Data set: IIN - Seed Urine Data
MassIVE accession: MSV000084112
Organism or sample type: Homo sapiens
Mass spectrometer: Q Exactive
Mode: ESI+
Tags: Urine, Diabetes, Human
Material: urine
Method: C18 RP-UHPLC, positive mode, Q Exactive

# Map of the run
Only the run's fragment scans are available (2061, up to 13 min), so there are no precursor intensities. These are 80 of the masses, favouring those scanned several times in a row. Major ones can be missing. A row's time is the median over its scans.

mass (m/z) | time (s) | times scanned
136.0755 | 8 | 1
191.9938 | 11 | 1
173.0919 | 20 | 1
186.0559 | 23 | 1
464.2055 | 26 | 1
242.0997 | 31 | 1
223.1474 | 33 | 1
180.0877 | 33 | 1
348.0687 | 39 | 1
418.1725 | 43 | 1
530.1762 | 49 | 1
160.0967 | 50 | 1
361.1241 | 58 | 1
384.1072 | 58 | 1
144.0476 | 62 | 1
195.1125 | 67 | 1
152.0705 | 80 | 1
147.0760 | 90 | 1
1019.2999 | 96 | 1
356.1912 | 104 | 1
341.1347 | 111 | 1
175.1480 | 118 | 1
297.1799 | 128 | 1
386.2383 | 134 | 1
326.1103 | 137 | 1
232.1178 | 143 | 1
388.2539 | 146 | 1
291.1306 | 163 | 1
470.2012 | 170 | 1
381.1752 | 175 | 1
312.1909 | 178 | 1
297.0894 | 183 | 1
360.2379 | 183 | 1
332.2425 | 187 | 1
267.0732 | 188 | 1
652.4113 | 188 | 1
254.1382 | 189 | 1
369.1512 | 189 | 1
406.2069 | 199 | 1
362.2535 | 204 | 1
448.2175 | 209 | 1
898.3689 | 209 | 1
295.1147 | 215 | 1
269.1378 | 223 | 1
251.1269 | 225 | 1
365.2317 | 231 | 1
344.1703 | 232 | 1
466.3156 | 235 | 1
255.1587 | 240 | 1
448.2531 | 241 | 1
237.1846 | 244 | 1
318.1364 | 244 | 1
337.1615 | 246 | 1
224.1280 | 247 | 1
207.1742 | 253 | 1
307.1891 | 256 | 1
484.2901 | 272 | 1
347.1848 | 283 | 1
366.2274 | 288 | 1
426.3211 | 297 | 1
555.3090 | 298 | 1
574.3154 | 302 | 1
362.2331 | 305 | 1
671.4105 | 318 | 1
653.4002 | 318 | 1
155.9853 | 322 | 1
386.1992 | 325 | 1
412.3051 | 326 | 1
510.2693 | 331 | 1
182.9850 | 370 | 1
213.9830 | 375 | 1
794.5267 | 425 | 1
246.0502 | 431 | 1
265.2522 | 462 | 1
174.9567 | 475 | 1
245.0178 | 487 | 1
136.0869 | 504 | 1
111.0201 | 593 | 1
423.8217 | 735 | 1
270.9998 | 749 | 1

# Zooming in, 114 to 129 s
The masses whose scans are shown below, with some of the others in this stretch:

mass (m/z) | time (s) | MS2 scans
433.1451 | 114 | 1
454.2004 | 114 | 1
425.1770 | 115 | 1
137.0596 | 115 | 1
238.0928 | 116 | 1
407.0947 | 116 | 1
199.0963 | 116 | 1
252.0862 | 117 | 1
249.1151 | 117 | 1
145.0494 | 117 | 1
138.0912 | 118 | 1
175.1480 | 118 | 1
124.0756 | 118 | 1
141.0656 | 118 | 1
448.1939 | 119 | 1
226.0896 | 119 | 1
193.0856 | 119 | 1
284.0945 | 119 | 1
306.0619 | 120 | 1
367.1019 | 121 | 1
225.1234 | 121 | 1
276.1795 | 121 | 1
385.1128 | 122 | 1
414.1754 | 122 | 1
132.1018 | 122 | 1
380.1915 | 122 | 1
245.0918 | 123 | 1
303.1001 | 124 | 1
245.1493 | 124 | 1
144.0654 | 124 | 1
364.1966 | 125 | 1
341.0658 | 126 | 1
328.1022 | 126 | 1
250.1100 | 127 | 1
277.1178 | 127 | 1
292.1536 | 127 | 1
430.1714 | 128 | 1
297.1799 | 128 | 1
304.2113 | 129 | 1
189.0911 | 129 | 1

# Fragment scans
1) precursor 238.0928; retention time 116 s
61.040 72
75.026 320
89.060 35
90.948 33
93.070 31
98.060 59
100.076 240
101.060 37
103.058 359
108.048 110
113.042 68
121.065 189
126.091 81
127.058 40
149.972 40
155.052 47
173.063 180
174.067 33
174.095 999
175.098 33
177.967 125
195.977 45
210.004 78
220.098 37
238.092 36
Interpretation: Candidate ion formulas, none certain: C9H20NO2S2+, score 0.52. The first would be C9H19NO2S2 as [M+H]+. Assuming C9H20NO2S2+: fragment formulas: 174.095 C8H16NOS+, 173.063 C8H13O2S+, 121.065 C8H9O+, 103.058 C5H11S+, 100.076 C5H10NO+, 75.026 C3H7S+.

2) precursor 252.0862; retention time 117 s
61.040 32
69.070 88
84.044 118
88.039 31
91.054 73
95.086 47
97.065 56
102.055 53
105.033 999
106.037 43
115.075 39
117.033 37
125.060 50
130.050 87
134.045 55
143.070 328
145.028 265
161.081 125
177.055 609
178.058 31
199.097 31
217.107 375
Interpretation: Assigned product ions: 177.055 C10H9O3+, 105.033 C7H5O+. Likely formula C12H13NO5 ([M+H]+, ion C12H14NO5+). (p = 0.98). Likely class: Carboxylic acids and derivatives.
Chance of each structure for C12H13NO5 [M+H]+:
Phenylacetylaspartic acid, O=C(O)CC(NC(=O)Cc1ccccc1)C(=O)O (0.20)
Prolipyrone C, CC(=CC(=O)NCC(=O)O)c1ccc(C)c(=O)o1 (0.04)
N-feruloylglycine, COc1cc(C=CC(=O)NCC(=O)O)ccc1O (0.03)
not listed (0.73)

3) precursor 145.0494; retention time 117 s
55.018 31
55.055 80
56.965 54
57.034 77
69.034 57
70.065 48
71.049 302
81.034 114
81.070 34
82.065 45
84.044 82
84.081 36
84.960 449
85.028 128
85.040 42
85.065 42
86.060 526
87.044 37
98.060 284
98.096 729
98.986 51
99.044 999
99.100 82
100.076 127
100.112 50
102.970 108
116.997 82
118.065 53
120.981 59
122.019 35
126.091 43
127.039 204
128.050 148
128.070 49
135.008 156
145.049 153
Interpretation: Neutral losses: H2O to 127.039, CH2O2 to 99.044, C2H4O2 to 85.028, C2H2O3 to 71.049. Composition C6H9O4+; not identified further.

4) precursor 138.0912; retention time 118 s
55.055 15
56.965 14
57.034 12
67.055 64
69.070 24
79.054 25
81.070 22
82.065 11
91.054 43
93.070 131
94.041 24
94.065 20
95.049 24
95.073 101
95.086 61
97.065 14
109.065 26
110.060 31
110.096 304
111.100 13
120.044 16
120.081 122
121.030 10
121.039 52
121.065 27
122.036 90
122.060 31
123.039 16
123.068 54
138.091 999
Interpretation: Assigned product ions: 120.081 C8H10N+, 110.096 C7H12N+, 93.070 C7H9+, 67.055 C5H7+. Composition C8H12NO+; not identified further. (p = 1.00)

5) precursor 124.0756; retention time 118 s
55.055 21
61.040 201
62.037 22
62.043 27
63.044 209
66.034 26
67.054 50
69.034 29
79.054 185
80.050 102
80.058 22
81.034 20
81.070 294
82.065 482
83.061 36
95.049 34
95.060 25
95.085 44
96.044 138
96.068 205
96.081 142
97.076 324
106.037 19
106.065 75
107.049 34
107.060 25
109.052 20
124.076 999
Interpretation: Fragments: 96.081 C6H10N+, 82.065 C5H8N+, 81.070 C6H9+, 79.054 C6H7+. Composition C7H10NO+; not identified further. (p = 0.98)

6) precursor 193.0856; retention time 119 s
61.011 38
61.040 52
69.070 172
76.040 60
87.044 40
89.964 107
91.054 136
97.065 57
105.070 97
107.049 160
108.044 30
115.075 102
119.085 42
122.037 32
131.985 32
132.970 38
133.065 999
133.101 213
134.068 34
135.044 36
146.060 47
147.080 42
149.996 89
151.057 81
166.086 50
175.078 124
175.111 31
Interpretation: Assigned product ions: 133.065 C9H9O+, 107.049 C7H7O+, 91.054 C7H7+, 69.070 C5H9+. Composition C11H13O3+; not identified further. (p = 1.00)

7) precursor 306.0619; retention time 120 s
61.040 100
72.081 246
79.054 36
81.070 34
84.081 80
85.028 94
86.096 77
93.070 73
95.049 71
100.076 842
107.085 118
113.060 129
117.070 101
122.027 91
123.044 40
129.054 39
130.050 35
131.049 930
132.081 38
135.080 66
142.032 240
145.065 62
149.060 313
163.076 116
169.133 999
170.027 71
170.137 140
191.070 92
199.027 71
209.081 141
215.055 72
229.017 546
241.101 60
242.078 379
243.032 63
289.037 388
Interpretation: Small ions: 117.070 C9H9+, 107.085 C8H11+, 100.076 C5H10NO+, 85.028 C4H5O2+, 72.081 C4H10N+.

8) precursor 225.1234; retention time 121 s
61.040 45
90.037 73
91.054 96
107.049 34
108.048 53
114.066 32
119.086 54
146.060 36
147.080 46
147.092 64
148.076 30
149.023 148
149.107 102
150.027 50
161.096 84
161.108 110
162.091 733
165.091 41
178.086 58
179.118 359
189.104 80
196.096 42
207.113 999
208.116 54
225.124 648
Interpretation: Assigned ions: 207.113 C11H15N2O2+, 179.118 C10H15N2O+, 162.091 C10H12NO+, 161.108 C10H13N2+, 149.107 C9H13N2+, 91.054 C7H7+. Likely formula C11H16N2O3 ([M+H]+, ion C11H17N2O3+). (p = 0.75)

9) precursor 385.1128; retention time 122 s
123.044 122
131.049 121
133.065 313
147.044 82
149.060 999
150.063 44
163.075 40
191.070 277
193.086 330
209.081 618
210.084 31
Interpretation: Assigned ions: 209.081 C11H13O4+, 149.060 C9H9O2+. Composition C17H21O10+; not identified further. (p = 0.99)

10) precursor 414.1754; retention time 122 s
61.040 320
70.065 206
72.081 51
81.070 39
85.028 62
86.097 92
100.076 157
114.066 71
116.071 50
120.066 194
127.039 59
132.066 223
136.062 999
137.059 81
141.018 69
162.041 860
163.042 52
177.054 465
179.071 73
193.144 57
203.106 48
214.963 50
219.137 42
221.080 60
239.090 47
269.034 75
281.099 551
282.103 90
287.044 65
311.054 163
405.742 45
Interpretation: Small ions: 162.041 C6H4N5O+, 136.062 C5H6N5+, 132.066 C5H10NO3+, 120.066 C4H10NO3+, 70.065 C4H8N+.

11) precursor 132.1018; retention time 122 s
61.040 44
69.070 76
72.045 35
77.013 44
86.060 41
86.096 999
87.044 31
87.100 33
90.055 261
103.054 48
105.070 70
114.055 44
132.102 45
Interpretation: Fragments: 90.055 C3H8NO2+, 86.096 C5H12N+, 86.060 C4H8NO+, 69.070 C5H9+. Likely formula C6H13NO2 ([M+H]+, ion C6H14NO2+). (p = 0.94). Likely class: Carboxylic acids and derivatives.
Chance of each structure for C6H13NO2 [M+H]+:
Leucine, CC(C)CC(N)C(=O)O (0.13)
Isoleucine, CCC(C)C(N)C(=O)O (0.06)
not listed (0.81)

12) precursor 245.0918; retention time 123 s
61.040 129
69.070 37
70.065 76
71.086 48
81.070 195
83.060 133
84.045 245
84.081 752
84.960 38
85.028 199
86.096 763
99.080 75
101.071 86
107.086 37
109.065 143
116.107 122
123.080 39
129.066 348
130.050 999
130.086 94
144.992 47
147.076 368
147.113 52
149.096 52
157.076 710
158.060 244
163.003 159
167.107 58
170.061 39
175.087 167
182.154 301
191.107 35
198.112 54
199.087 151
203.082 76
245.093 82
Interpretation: Assigned product ions: 157.076 C10H9N2+, 130.050 C5H8NO3+. Composition C13H13N2O3+; not identified further. (p = 0.93)

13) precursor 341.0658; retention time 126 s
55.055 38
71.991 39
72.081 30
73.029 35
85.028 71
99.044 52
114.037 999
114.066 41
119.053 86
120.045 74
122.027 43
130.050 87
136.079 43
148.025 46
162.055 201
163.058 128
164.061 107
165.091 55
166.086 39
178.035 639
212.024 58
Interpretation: Fragments: 178.035 C6H12NOS2+, 114.037 C5H8NS+. Likely formula C11H20N2O4S3 ([M+H]+, ion C11H21N2O4S3+). (p = 0.98). Likely class: Carboxylic acids and derivatives.
Chance of each structure for C11H20N2O4S3 [M+H]+:
Thujan-3-ol, CC(=O)NC(CSC(S)=NCCCC[S+](C)[O-])C(=O)O (0.49)
not listed (0.51)

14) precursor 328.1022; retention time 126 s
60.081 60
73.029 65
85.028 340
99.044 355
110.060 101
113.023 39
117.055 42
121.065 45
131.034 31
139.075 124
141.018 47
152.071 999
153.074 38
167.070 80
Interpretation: Losses: C6H8O6 (an anhydro-hexuronic acid) to 152.071. C14H17NO8, [M+H]+: Acetaminophen glucuronide or an isomer (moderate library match). CC(=O)Nc1ccc(OC2OC(C(=O)O)C(O)C(O)C2O)cc1. Class: Organic oxygen compounds / Organooxygen compounds.

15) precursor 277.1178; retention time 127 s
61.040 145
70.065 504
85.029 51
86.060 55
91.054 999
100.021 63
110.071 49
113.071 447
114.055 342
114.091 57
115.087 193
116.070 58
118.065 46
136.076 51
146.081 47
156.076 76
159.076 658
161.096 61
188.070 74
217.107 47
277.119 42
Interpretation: Assigned ions: 159.076 C6H11N2O3+, 115.087 C5H11N2O+, 114.055 C5H8NO2+, 113.071 C5H9N2O+, 91.054 C7H7+, 70.065 C4H8N+. Composition C14H17N2O4+; not identified further. (p = 0.95) Likely class: Carboxylic acids and derivatives.

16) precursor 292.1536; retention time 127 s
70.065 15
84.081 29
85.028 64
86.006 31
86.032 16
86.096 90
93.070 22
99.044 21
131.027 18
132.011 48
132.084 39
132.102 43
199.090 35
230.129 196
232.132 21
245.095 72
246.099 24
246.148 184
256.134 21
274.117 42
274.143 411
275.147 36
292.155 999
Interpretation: Neutral losses: H2O to 274.143, CH2O2 to 246.148. Composition C16H22NO4+; not identified further. This scan alone may not settle the call. (p = 0.95)

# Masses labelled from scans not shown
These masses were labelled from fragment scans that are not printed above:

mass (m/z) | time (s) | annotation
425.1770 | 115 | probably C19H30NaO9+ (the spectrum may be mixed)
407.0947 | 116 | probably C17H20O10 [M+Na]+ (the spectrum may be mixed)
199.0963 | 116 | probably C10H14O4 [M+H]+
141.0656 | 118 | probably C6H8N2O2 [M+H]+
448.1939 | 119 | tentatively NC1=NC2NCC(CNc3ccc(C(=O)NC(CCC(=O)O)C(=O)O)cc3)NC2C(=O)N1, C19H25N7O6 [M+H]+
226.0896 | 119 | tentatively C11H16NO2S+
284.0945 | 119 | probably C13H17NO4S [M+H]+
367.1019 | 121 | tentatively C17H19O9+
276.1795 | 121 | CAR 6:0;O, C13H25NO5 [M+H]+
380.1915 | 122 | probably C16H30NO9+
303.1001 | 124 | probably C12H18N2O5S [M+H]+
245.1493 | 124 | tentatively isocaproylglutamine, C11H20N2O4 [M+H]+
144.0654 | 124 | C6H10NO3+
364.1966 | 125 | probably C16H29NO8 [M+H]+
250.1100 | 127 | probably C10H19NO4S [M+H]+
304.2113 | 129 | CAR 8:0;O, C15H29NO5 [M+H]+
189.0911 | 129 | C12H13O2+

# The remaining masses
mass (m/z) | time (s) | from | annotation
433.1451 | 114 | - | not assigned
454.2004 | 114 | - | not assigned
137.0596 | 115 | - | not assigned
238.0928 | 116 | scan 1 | not assigned
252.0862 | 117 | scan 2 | probably C12H13NO5 [M+H]+
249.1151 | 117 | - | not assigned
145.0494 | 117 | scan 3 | probably C6H9O4+
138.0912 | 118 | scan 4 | C8H12NO+
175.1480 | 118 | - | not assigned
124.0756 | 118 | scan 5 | C7H10NO+
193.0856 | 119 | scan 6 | C11H13O3+
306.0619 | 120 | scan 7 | not assigned
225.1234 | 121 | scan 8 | probably C11H16N2O3 [M+H]+
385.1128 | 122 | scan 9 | C17H21O10+
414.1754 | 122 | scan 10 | not assigned
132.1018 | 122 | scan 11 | probably C6H13NO2 [M+H]+
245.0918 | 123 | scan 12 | C13H13N2O3+
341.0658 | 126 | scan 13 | probably C11H20N2O4S3 [M+H]+
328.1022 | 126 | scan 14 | tentatively Acetaminophen glucuronide or an isomer, C14H17NO8 [M+H]+
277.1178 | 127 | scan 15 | C14H17N2O4+
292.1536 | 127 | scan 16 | probably C16H22NO4+
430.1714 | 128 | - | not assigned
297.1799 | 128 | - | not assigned